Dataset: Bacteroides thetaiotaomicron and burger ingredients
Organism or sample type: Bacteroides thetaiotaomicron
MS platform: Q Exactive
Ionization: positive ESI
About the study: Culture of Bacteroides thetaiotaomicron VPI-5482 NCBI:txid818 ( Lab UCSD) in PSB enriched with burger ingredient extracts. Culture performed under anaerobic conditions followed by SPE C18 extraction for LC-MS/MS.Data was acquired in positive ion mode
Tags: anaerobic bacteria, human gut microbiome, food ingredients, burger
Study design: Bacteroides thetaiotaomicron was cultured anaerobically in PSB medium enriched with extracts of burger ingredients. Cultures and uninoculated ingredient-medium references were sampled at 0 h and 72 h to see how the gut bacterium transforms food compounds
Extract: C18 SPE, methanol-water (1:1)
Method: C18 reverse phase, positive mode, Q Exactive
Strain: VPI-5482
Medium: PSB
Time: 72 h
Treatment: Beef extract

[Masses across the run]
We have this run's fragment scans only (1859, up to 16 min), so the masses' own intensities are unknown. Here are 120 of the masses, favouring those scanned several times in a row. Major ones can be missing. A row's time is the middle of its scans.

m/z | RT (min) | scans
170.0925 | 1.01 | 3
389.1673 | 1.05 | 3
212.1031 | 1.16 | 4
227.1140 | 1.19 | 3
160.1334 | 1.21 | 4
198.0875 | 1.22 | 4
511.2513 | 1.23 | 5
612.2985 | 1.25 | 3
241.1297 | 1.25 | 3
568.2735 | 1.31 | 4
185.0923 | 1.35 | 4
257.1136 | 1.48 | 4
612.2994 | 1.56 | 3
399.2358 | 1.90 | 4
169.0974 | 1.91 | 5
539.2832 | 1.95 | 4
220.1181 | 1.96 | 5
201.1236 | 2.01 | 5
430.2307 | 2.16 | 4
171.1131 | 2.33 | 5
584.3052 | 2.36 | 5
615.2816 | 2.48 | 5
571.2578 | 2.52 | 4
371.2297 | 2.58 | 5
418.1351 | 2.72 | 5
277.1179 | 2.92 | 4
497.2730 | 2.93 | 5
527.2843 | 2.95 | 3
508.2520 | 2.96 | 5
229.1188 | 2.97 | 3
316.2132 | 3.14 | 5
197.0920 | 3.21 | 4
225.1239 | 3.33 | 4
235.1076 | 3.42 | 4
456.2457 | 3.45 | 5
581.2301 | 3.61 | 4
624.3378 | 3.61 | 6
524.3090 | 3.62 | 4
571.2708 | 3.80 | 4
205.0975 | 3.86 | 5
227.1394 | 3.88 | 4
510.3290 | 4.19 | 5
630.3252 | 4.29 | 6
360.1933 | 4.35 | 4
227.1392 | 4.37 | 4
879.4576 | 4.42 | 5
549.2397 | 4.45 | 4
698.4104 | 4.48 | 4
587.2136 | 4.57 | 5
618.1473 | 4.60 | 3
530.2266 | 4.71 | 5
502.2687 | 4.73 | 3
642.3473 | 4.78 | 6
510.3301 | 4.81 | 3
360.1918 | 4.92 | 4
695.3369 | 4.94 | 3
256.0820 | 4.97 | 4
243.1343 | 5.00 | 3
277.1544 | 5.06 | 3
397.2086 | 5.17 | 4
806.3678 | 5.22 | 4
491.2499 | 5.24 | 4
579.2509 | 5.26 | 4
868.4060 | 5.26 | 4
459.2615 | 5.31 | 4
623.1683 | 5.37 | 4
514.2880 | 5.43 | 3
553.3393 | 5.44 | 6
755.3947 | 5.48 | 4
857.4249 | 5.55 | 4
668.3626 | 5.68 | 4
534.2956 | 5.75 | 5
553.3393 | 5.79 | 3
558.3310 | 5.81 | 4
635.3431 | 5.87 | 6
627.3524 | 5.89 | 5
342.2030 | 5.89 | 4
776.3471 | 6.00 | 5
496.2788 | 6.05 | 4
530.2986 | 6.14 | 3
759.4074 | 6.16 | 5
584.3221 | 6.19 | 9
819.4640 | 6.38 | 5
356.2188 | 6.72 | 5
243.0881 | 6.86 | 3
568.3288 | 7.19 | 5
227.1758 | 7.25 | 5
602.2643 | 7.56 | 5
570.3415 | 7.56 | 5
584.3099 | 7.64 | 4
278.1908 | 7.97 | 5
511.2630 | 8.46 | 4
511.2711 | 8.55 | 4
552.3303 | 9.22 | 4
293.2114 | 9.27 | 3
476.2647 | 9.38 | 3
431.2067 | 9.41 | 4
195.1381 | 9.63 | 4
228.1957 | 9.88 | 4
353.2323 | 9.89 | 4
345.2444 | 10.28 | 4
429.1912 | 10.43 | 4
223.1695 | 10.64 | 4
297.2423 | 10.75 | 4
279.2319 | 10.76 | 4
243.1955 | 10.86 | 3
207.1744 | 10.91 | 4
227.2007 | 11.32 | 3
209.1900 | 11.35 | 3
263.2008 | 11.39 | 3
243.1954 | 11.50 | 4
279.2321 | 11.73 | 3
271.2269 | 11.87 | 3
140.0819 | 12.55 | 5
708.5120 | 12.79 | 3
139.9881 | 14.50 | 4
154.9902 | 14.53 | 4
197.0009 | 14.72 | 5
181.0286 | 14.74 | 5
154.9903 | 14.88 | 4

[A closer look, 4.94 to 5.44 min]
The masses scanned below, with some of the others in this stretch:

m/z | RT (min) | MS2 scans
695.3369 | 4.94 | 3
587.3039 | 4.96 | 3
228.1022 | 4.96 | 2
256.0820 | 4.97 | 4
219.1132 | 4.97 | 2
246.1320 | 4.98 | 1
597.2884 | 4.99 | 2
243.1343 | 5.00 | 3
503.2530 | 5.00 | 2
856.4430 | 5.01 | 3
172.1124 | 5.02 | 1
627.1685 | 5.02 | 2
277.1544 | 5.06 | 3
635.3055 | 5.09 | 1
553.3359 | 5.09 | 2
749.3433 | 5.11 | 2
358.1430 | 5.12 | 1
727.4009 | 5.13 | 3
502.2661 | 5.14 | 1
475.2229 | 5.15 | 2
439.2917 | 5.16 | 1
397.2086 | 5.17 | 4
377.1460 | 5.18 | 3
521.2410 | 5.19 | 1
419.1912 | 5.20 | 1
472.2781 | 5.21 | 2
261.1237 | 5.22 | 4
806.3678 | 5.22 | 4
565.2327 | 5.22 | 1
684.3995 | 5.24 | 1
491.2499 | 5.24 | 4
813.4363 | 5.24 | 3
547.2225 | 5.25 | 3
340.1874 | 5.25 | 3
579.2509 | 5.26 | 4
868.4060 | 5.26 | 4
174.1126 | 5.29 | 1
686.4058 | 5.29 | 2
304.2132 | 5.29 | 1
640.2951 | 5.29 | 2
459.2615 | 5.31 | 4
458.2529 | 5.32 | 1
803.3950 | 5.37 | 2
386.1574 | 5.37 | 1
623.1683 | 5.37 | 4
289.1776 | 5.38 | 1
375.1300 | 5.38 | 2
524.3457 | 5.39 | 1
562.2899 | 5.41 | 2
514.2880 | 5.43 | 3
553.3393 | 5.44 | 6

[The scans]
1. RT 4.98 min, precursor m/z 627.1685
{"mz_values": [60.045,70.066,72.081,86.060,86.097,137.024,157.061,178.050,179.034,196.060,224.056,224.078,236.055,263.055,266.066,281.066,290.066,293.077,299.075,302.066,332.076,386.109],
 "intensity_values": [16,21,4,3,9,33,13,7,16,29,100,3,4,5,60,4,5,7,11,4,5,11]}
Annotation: Likely formula C26H30N2O16 ([M+H]+, ion C26H31N2O16+). Likely class: Peptidomimetics.
Peaks:
  386.109: C16H20NO10+
  332.076: C16H14NO7+
  293.077: C13H13N2O6+
  290.066: C14H12NO6+
  281.066: C13H13O7+
  266.066: C12H12NO6+
  263.055: C13H11O6+
  224.056: C10H10NO5+
  196.060: C9H10NO4+
  179.034: C9H7O4+
  178.050: C9H8NO3+
  157.061: C6H9N2O3+
  137.024: C7H5O3+
  86.097: C5H12N+
  70.066: C4H8N+
  60.045: C2H6NO+
Chance of each structure for C26H30N2O16 [M+H]+:
  O=C(NC(COC(=O)C(CO)NC(=O)c1cccc(O)c1O)C(=O)O)c1cc(C2OC(CO)C(O)C(O)C2O)cc(O)c1O 0.20
  O=C(NC(COC(=O)C(CO)NC(=O)c1cc(C2OC(CO)C(O)C(O)C2O)cc(O)c1O)C(=O)O)c1cccc(O)c1O 0.12
  other 0.68

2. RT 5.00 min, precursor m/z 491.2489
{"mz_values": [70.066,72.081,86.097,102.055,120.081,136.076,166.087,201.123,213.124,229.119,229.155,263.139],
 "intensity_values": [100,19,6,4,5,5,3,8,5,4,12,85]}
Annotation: Ion formula probably C24H35N4O7+. A better scan would help confirm this.
Peaks:
  263.139: C14H19N2O3+
  229.155: C11H21N2O3+
  229.119: C10H17N2O4+
  213.124: C10H17N2O3+
  201.123: C9H17N2O3+
  136.076: C8H10NO+
  120.081: C8H10N+
  86.097: C5H12N+
  72.081: C4H10N+
  70.066: C4H8N+

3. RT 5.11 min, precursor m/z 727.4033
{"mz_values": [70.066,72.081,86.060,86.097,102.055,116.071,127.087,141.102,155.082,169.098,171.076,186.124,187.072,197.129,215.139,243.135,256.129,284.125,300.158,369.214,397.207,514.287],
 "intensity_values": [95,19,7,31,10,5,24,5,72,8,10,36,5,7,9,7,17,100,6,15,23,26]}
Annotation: Ion formula probably C32H55N8O11+.
Peaks:
  514.287: C23H40N5O8+
  215.139: C10H19N2O3+
  197.129: C10H17N2O2+
  186.124: C8H16N3O2+
  171.076: C7H11N2O3+
  169.098: C8H13N2O2+
  155.082: C7H11N2O2+
  141.102: C7H13N2O+
  127.087: C6H11N2O+
  116.071: C5H10NO2+
  102.055: C4H8NO2+
  86.097: C5H12N+
  86.060: C4H8NO+
  72.081: C4H10N+
  70.066: C4H8N+

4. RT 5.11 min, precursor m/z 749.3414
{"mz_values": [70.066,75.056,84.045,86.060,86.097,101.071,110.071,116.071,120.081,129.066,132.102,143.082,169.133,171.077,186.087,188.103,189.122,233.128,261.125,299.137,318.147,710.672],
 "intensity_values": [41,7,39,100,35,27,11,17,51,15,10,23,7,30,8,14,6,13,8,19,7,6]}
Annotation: Ion formula probably C33H49N8O12+.
Peaks:
  318.147: C17H16N7+
  261.125: C14H17N2O3+
  233.128: C13H17N2O2+
  188.103: C7H14N3O3+
  186.087: C7H12N3O3+
  171.077: C7H11N2O3+
  169.133: C9H17N2O+
  143.082: C6H11N2O2+
  132.102: C6H14NO2+
  129.066: C5H9N2O2+
  120.081: C8H10N+
  116.071: C5H10NO2+
  110.071: C5H8N3+
  101.071: C4H9N2O+
  86.097: C5H12N+
  86.060: C4H8NO+
  84.045: C4H6NO+
  75.056: C2H7N2O+
  70.066: C4H8N+

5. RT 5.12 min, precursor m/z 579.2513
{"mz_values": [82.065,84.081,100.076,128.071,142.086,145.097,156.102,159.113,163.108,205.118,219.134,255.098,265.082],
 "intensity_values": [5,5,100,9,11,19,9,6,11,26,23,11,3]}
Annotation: The ion is C23H39N4O13+. Likely class: Carboxylic acids and derivatives.
Peaks:
  255.098: C11H15N2O5+
  219.134: C9H19N2O4+
  205.118: C8H17N2O4+
  163.108: C6H15N2O3+
  159.113: C7H15N2O2+
  156.102: C8H14NO2+
  145.097: C6H13N2O2+
  142.086: C7H12NO2+
  128.071: C6H10NO2+
  100.076: C5H10NO+
  84.081: C5H10N+
  82.065: C5H8N+

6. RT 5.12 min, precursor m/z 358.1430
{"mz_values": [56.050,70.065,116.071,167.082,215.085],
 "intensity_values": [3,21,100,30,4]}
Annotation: Likely formula C15H23N3O5S ([M+H]+, ion C15H24N3O5S+).
Peaks:
  167.082: C8H11N2O2+
  116.071: C5H10NO2+
  70.065: C4H8N+
Chance of each structure:
  CSCCC(NC(=O)C1CCC(=O)N1)C(=O)N1CCCC1C(=O)O as [M+H]+ (in silico) 0.20
  Glu-Met-Pro, CSCCC(NC(=O)C(N)CCC(=O)O)C(=O)N1CCCC1C(=O)O as [M+H-H2O]+ 0.05
  other 0.75

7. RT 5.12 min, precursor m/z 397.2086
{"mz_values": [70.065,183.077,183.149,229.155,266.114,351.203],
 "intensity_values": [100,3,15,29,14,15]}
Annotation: Likely formula C18H28N4O6 ([M+H]+, ion C18H29N4O6+). Likely class: Polypeptides.
Peaks:
  351.203: C17H27N4O4+ (CH2O2 lost)
  266.114: C12H16N3O4+
  229.155: C11H21N2O3+
  183.149: C10H19N2O+
  70.065: C4H8N+
Chance of each structure for C18H28N4O6 [M+H]+:
  CCC(C)C(NC(=O)C1CCCN1C(=O)CNC(=O)C1CCC(=O)N1)C(=O)O (in silico) 0.11
  CC(C)CC(NC(=O)C1CCCN1C(=O)CNC(=O)C1CCC(=O)N1)C(=O)O (in silico) 0.03
  other 0.86

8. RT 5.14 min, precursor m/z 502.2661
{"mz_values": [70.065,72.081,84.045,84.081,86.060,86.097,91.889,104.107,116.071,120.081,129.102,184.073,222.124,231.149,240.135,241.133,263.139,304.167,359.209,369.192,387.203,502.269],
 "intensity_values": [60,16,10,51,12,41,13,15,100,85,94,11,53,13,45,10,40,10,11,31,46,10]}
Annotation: Likely formula C25H35N5O6 ([M+H]+, ion C25H36N5O6+).
Peaks:
  502.269: C25H36N5O6+ (precursor)
  387.203: C20H27N4O4+
  369.192: C20H25N4O3+
  359.209: C19H27N4O3+
  304.167: C16H22N3O3+
  263.139: C14H19N2O3+
  241.133: C15H17N2O+
  240.135: C11H18N3O3+
  231.149: C14H19N2O+
  222.124: C11H16N3O2+
  129.102: C6H13N2O+
  120.081: C8H10N+
  116.071: C5H10NO2+
  104.107: C5H14NO+
  86.097: C5H12N+
  86.060: C4H8NO+
  84.081: C5H10N+
  84.045: C4H6NO+
  72.081: C4H10N+
  70.065: C4H8N+
Chance of each structure for C25H35N5O6 [M+H]+:
  NCCCCC(NC(=O)C1CCC(=O)N1)C(=O)NC(Cc1ccccc1)C(=O)N1CCCC1C(=O)O (in silico) 0.20
  other 0.80

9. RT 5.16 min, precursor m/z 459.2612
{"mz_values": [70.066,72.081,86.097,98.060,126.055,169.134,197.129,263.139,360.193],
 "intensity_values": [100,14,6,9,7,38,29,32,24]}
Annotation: Likely formula C24H34N4O5 ([M+H]+, ion C24H35N4O5+). Likely class: Polypeptides.
Peaks:
  360.193: C19H26N3O4+ (C5H9NO lost)
  263.139: C14H19N2O3+
  197.129: C10H17N2O2+
  169.134: C9H17N2O+
  126.055: C6H8NO2+
  98.060: C5H8NO+
  86.097: C5H12N+
  72.081: C4H10N+
  70.066: C4H8N+
Chance of each structure for C24H34N4O5 [M+H]+:
  CC(C)C(N)C(=O)N1CCCC1C(=O)N1CCCC1C(=O)NC(Cc1ccccc1)C(=O)O (in silico) 0.22
  other 0.78

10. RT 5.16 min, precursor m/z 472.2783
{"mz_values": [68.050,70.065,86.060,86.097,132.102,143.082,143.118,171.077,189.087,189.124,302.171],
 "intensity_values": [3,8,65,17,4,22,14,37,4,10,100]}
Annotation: Likely formula C21H37N5O7 ([M+H]+, ion C21H38N5O7+). Likely class: Carboxylic acids and derivatives.
Peaks:
  302.171: C13H24N3O5+
  189.124: C8H17N2O3+
  171.077: C7H11N2O3+
  143.118: C7H15N2O+
  143.082: C6H11N2O2+
  86.097: C5H12N+
  86.060: C4H8NO+
  70.065: C4H8N+

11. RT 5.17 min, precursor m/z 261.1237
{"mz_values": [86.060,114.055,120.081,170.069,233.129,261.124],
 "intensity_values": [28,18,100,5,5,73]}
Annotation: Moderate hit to cyclo(Phe-4-Hyp), O=C1NC(Cc2ccccc2)C(=O)N2CC(O)CC12; C14H16N2O3 as [M+H]+. The formula is firmer than the structure. Alternative with the same formula: cyclo(-L-Phe-D-6-Hyp) (O=C1C(Cc2ccccc2)NC(=O)C2(O)CCCN12). (Carboxylic acids and derivatives).
Peaks:
  261.124: C14H17N2O3+ (precursor)
  233.129: C13H17N2O2+ (CO lost)
  120.081: C8H10N+
  114.055: C5H8NO2+

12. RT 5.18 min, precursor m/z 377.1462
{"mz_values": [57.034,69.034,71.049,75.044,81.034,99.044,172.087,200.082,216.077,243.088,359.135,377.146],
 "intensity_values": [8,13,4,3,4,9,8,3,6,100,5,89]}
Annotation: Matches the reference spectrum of Riboflavin. Formula C17H20N4O6, ion [M+H]+, structure Cc1cc2nc3c(O)nc(=O)nc-3n(CC(O)C(O)C(O)CO)c2cc1C. A positional isomer or stereoisomer could give the same spectrum. Compound class: Organoheterocyclic compounds / Pteridines and derivatives.
Peaks:
  377.146: C17H21N4O6+ (precursor)
  359.135: C17H19N4O5+ (H2O lost)
  216.077: C11H10N3O2+
  200.082: C11H10N3O+
  172.087: C10H10N3+
  99.044: C5H7O2+
  81.034: C5H5O+
  75.044: C3H7O2+
  71.049: C4H7O+
  69.034: C4H5O+
  57.034: C3H5O+

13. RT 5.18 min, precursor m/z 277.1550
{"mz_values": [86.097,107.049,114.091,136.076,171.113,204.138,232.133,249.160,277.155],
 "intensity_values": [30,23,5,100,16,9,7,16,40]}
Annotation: Putatively Cyclo(Tyr-Leu) (C15H20N2O3, [M+H]+): CC(C)CC1NC(=O)C(Cc2ccc(O)cc2)NC1=O A positional isomer or stereoisomer could give the same spectrum. Class: Organic acids and derivatives / Carboxylic acids and derivatives.
Peaks:
  277.155: C15H21N2O3+ (precursor)
  249.160: C14H21N2O2+ (CO lost)
  232.133: C14H18NO2+ (CH3NO lost)
  204.138: C13H18NO+ (C2H3NO2 lost)
  171.113: C8H15N2O2+
  136.076: C8H10NO+
  114.091: C6H12NO+
  107.049: C7H7O+
  86.097: C5H12N+

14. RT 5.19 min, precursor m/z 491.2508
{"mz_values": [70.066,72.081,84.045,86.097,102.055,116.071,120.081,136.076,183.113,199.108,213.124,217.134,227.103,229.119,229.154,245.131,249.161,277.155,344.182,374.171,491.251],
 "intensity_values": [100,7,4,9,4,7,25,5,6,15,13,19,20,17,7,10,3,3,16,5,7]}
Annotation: Likely formula C24H34N4O7 ([M+H]+, ion C24H35N4O7+). Likely class: Polypeptides.
Peaks:
  491.251: C24H35N4O7+ (precursor)
  374.171: C19H24N3O5+
  344.182: C15H26N3O6+
  229.119: C10H17N2O4+
  227.103: C10H15N2O4+
  217.134: C13H17N2O+
  213.124: C10H17N2O3+
  199.108: C9H15N2O3+
  183.113: C9H15N2O2+
  136.076: C8H10NO+
  120.081: C8H10N+
  116.071: C5H10NO2+
  102.055: C4H8NO2+
  86.097: C5H12N+
  72.081: C4H10N+
  70.066: C4H8N+
Chance of each structure for C24H34N4O7 [M+H]+:
  CC(C)C(NC(=O)C(CCC(=O)O)NC(=O)C1CCCN1C(=O)C(N)Cc1ccccc1)C(=O)O (in silico) 0.23
  other 0.77

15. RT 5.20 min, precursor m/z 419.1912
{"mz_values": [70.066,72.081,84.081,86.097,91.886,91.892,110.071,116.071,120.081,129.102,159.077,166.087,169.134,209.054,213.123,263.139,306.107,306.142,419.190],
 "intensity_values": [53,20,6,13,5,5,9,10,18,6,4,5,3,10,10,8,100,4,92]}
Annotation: Appears at about the same time as scan 7, and the two masses fit one molecule, C18H28N4O6, as [M+H]+ there and [M+Na]+ here. That would make the ion C18H28N4NaO6+.
Peaks:
  419.190: C18H28N4NaO6+ (precursor)
  306.142: C13H21N3NaO4+
  306.107: C12H17N3NaO5+
  263.139: C14H19N2O3+
  213.123: C10H17N2O3+
  209.054: C7H10N2NaO4+
  166.087: C9H12NO2+
  159.077: C6H11N2O3+
  129.102: C6H13N2O+
  120.081: C8H10N+
  116.071: C5H10NO2+
  110.071: C5H8N3+
  86.097: C5H12N+
  84.081: C5H10N+
  72.081: C4H10N+
  70.066: C4H8N+

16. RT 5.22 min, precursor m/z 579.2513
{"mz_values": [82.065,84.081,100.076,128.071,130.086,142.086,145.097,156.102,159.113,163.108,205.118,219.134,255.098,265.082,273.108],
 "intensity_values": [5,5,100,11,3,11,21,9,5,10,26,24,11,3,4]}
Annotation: Level 3: related to the [M+H]+ ion of Aerobactin, CC(=O)N(O)CCCCC(NC(=O)CC(O)(CC(=O)NC(CCCCN(O)C(C)=O)C(=O)O)C(=O)O)C(=O)O, with +CH2 (+14.0157 Da). (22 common, 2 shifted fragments) That gives C23H38N4O13 ([M+H]+). Likely change: one more CH2 (methylated form or homolog). Treat the relationship as a lead only.
Peaks:
  273.108: C11H17N2O6+
  265.082: C12H13N2O5+
  255.098: C11H15N2O5+
  219.134: C9H19N2O4+
  205.118: C8H17N2O4+
  163.108: C6H15N2O3+
  159.113: C7H15N2O2+
  156.102: C8H14NO2+
  145.097: C6H13N2O2+
  142.086: C7H12NO2+
  130.086: C6H12NO2+
  128.071: C6H10NO2+
  100.076: C5H10NO+
  84.081: C5H10N+
  82.065: C5H8N+

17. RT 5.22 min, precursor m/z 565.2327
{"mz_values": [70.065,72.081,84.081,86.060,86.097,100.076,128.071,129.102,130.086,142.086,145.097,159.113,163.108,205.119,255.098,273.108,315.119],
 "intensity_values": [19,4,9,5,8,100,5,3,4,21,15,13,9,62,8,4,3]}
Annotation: C22H36N4O13, [M+H]+: Aerobactin or an isomer (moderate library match). CC(=O)N(O)CCCCC(NC(=O)CC(O)(CC(=O)NC(CCCCN(O)C(C)=O)C(=O)O)C(=O)O)C(=O)O. Compound class: Carboxylic acids and derivatives.
Peaks:
  315.119: C13H19N2O7+
  273.108: C11H17N2O6+
  255.098: C11H15N2O5+
  205.119: C8H17N2O4+
  163.108: C6H15N2O3+
  159.113: C7H15N2O2+
  145.097: C6H13N2O2+
  142.086: C7H12NO2+
  130.086: C6H12NO2+
  128.071: C6H10NO2+
  100.076: C5H10NO+
  84.081: C5H10N+

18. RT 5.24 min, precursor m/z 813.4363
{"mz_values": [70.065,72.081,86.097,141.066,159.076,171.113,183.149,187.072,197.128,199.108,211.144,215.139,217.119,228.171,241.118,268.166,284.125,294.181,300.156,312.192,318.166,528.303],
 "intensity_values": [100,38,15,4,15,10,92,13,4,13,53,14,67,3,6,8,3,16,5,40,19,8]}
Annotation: Likely formula C36H60N8O13 ([M+H]+, ion C36H61N8O13+). Likely class: Polypeptides.
Peaks:
  294.181: C15H24N3O3+
  268.166: C13H22N3O3+
  241.118: C11H17N2O4+
  217.119: C9H17N2O4+
  215.139: C10H19N2O3+
  211.144: C11H19N2O2+
  199.108: C9H15N2O3+
  187.072: C7H11N2O4+
  183.149: C10H19N2O+
  171.113: C8H15N2O2+
  159.076: C6H11N2O3+
  141.066: C6H9N2O2+
  86.097: C5H12N+
  72.081: C4H10N+
  70.065: C4H8N+

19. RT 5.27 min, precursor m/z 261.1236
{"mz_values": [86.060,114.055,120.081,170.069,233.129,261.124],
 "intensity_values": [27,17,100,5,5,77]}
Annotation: Level 3: C14H16N2O3 | [M+H]+ | cyclo(Phe-4-Hyp) or isomer | O=C1NC(Cc2ccccc2)C(=O)N2CC(O)CC12 The isomer cyclo(-L-Phe-D-6-Hyp) (O=C1C(Cc2ccccc2)NC(=O)C2(O)CCCN12) fits about as well. Class: Organic acids and derivatives > Carboxylic acids and derivatives.
Peaks:
  261.124: C14H17N2O3+ (precursor)
  233.129: C13H17N2O2+ (CO lost)
  120.081: C8H10N+
  114.055: C5H8NO2+

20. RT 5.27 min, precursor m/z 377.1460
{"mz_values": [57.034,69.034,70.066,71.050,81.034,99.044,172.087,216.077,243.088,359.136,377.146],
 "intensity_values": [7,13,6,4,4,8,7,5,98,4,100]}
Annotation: [M+H]+ of Riboflavin (C17H20N4O6); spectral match. Cc1cc2c(cc1C)nc1c(O)nc(=O)nc-1n2CC(O)C(O)C(O)CO. Class: Organoheterocyclic compounds / Pteridines and derivatives.
Peaks:
  377.146: C17H21N4O6+ (precursor)
  359.136: C17H19N4O5+ (H2O lost)
  243.088: C12H11N4O2+ from *n1c2nc(=O)nc(O)c-2nc2cc(C)c(C)cc21
  216.077: C11H10N3O2+
  172.087: C10H10N3+
  99.044: C5H7O2+
  81.034: C5H5O+
  71.050: C4H7O+
  69.034: C4H5O+
  57.034: C3H5O+

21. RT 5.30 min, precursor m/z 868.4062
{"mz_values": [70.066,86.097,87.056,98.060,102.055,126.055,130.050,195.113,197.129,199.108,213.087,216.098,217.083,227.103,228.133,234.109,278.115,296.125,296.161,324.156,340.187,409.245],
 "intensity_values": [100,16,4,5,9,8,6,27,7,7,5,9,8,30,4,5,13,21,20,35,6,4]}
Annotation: The ion is C37H58N9O15+. Likely class: Polypeptides.
Peaks:
  227.103: C10H15N2O4+
  216.098: C8H14N3O4+
  213.087: C9H13N2O4+
  199.108: C9H15N2O3+
  197.129: C10H17N2O2+
  195.113: C10H15N2O2+
  130.050: C5H8NO3+
  126.055: C6H8NO2+
  102.055: C4H8NO2+
  98.060: C5H8NO+
  87.056: C3H7N2O+
  86.097: C5H12N+
  70.066: C4H8N+

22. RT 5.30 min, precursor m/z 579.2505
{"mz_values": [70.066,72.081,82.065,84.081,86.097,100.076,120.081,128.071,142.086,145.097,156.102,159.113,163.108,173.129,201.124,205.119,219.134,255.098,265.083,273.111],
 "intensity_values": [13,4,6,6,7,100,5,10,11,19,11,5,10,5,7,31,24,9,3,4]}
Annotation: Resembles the [M+H]+ spectrum of Aerobactin (CC(=O)N(O)CCCCC(NC(=O)CC(O)(CC(=O)NC(CCCCN(O)C(C)=O)C(=O)O)C(=O)O)C(=O)O, m/z 565.2352); the precursor differs by +CH2. (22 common, 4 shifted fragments) Formula C23H38N4O13, [M+H]+. Treat the relationship as a lead only.
Peaks:
  265.083: C12H13N2O5+
  255.098: C11H15N2O5+
  219.134: C9H19N2O4+
  205.119: C8H17N2O4+
  201.124: C9H17N2O3+
  173.129: C8H17N2O2+
  163.108: C6H15N2O3+
  159.113: C7H15N2O2+
  156.102: C8H14NO2+
  145.097: C6H13N2O2+
  142.086: C7H12NO2+
  128.071: C6H10NO2+
  100.076: C5H10NO+
  84.081: C5H10N+
  82.065: C5H8N+

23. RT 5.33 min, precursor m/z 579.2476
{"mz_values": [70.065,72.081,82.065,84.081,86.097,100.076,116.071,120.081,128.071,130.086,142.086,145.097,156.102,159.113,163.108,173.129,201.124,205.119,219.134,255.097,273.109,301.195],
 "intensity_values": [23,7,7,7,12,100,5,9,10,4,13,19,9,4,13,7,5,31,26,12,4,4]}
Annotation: Likely formula C23H38N4O13 ([M+H]+, ion C23H39N4O13+). Likely class: Carboxylic acids and derivatives.
Peaks:
  273.109: C11H17N2O6+
  255.097: C11H15N2O5+
  219.134: C9H19N2O4+
  205.119: C8H17N2O4+
  201.124: C9H17N2O3+
  173.129: C8H17N2O2+
  163.108: C6H15N2O3+
  159.113: C7H15N2O2+
  156.102: C8H14NO2+
  145.097: C6H13N2O2+
  142.086: C7H12NO2+
  128.071: C6H10NO2+
  120.081: C8H10N+
  116.071: C5H10NO2+
  100.076: C5H10NO+
  86.097: C5H12N+
  84.081: C5H10N+
  82.065: C5H8N+
  72.081: C4H10N+
  70.065: C4H8N+
Chance of each structure for C23H38N4O13 [M+H]+:
  CCC(=O)N(O)CCCCC(NC(=O)CC(O)(CC(=O)NC(CCCCN(O)C(C)=O)C(=O)O)C(=O)O)C(=O)O (in silico) 0.21
  other 0.79

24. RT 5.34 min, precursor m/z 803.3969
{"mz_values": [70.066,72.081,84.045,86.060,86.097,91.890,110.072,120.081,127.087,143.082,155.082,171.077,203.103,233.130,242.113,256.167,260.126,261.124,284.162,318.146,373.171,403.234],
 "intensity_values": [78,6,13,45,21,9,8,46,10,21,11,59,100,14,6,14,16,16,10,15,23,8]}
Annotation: Likely formula C37H54N8O12 ([M+H]+, ion C37H55N8O12+). Likely class: Polypeptides.
Peaks:
  261.124: C14H17N2O3+
  260.126: C11H14N7O+
  256.167: C12H22N3O3+
  242.113: C10H16N3O4+
  203.103: C8H15N2O4+
  171.077: C7H11N2O3+
  155.082: C7H11N2O2+
  143.082: C6H11N2O2+
  127.087: C6H11N2O+
  120.081: C8H10N+
  110.072: C5H8N3+
  86.097: C5H12N+
  86.060: C4H8NO+
  84.045: C4H6NO+
  72.081: C4H10N+
  70.066: C4H8N+

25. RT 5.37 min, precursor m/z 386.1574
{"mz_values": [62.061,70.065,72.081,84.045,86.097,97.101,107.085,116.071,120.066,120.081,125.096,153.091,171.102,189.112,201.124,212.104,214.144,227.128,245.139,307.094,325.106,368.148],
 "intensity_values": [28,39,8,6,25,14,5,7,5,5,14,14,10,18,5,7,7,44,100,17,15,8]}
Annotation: Tentatively the lipid LPE 9:1;O2 (C14H28NO9P, [M+H]+).
Peaks:
  368.148: C14H27NO8P+ (H2O lost)
  325.106: C12H22O8P+ (C2H7NO lost)
  307.094: C12H20O7P+
  245.139: C12H21O5+
  227.128: C12H19O4+
  214.144: C11H20NO3+
  189.112: C9H17O4+
  171.102: C9H15O3+
  153.091: C9H13O2+
  125.096: C8H13O+
  120.081: C8H10N+
  120.066: C4H10NO3+
  116.071: C5H10NO2+
  107.085: C8H11+
  97.101: C7H13+
  86.097: C5H12N+
  84.045: C4H6NO+
  72.081: C4H10N+
  70.065: C4H8N+
  62.061: C2H8NO+

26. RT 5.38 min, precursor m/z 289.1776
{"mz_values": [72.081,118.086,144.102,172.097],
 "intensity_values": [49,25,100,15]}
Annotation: Likely formula C13H24N2O5 ([M+H]+, ion C13H25N2O5+). Likely class: Carboxylic acids and derivatives.
Peaks:
  172.097: C8H14NO3+
  144.102: C7H14NO2+
  118.086: C5H12NO2+
  72.081: C4H10N+

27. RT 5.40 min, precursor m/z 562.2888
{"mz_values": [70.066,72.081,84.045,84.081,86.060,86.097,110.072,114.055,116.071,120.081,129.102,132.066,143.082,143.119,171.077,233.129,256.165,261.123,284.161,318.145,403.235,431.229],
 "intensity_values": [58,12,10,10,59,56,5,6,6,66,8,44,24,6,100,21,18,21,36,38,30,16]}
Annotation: Likely formula C27H39N5O8 ([M+H]+, ion C27H40N5O8+). Likely class: Carboxylic acids and derivatives.
Peaks:
  431.229: C22H31N4O5+
  318.145: C16H20N3O4+
  284.161: C13H22N3O4+
  261.123: C14H17N2O3+
  256.165: C12H22N3O3+
  233.129: C13H17N2O2+
  171.077: C7H11N2O3+
  143.119: C7H15N2O+
  143.082: C6H11N2O2+
  132.066: C5H10NO3+
  129.102: C6H13N2O+
  120.081: C8H10N+
  116.071: C5H10NO2+
  114.055: C5H8NO2+
  110.072: C5H8N3+
  86.097: C5H12N+
  86.060: C4H8NO+
  84.081: C5H10N+
  84.045: C4H6NO+
  72.081: C4H10N+
  70.066: C4H8N+

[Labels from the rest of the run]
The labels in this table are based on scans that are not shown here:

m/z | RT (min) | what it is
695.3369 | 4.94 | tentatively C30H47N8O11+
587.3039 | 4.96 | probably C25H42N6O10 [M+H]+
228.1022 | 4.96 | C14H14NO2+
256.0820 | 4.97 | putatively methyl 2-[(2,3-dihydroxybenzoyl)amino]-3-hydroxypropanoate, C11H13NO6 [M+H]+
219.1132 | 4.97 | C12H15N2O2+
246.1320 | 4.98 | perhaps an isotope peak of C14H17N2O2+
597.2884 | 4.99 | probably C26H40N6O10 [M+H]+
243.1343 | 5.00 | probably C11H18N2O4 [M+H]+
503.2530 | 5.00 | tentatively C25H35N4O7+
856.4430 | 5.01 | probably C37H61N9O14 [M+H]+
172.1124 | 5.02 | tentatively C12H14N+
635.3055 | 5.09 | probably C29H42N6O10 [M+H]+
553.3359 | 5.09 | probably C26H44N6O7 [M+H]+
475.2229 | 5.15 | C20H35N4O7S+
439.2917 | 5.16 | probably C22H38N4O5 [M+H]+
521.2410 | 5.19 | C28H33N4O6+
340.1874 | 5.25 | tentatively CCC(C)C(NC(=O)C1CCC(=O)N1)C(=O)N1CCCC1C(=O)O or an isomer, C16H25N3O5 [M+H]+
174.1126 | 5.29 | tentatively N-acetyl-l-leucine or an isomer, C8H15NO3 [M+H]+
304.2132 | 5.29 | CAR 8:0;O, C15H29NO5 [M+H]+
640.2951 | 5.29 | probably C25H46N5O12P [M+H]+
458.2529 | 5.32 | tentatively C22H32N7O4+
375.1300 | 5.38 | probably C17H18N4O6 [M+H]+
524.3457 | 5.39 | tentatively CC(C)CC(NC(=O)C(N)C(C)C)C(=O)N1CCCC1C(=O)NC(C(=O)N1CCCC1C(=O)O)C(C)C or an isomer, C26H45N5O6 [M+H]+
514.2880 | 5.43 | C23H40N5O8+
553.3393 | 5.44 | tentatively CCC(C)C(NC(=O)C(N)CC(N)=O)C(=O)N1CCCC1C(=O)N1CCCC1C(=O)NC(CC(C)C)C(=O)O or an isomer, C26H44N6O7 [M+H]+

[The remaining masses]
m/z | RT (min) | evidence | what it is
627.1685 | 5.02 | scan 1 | probably C26H30N2O16 [M+H]+
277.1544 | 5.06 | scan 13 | putatively Cyclo(Tyr-Leu) or an isomer, C15H20N2O3 [M+H]+
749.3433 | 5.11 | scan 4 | tentatively C33H49N8O12+
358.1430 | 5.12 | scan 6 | probably C15H23N3O5S [M+H]+
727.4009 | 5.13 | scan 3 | tentatively C32H55N8O11+
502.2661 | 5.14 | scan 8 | probably C25H35N5O6 [M+H]+
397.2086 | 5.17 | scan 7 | probably C18H28N4O6 [M+H]+
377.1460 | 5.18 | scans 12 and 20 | putatively Riboflavin, C17H20N4O6 [M+H]+
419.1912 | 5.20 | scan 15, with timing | probably [M+Na]+ of the molecule that gives 397.2086 (C18H28N4O6)
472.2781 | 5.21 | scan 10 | probably C21H37N5O7 [M+H]+
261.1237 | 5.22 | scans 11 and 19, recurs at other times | tentatively cyclo(Phe-4-Hyp) or an isomer, C14H16N2O3 [M+H]+ (perhaps background, or a peak's tail)
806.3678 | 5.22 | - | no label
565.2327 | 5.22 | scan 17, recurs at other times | tentatively Aerobactin or an isomer, C22H36N4O13 [M+H]+ (perhaps background, or a peak's tail)
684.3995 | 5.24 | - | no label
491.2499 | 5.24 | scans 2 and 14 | probably C24H34N4O7 [M+H]+
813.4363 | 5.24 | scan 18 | probably C36H60N8O13 [M+H]+
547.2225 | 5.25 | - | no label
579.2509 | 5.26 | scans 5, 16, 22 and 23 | probably C23H38N4O13 [M+H]+
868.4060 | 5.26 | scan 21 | C37H58N9O15+
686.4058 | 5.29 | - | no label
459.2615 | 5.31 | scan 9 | probably C24H34N4O5 [M+H]+
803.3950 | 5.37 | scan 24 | probably C37H54N8O12 [M+H]+
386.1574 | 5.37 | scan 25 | tentatively LPE 9:1;O2, C14H28NO9P [M+H]+
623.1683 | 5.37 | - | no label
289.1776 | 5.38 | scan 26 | probably C13H24N2O5 [M+H]+
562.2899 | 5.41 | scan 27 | probably C27H39N5O8 [M+H]+

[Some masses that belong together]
- At 5.17 min, 2 masses probably come from one molecule, C18H28N4O6: 397.2086 [M+H]+ and 419.1912 [M+Na]+.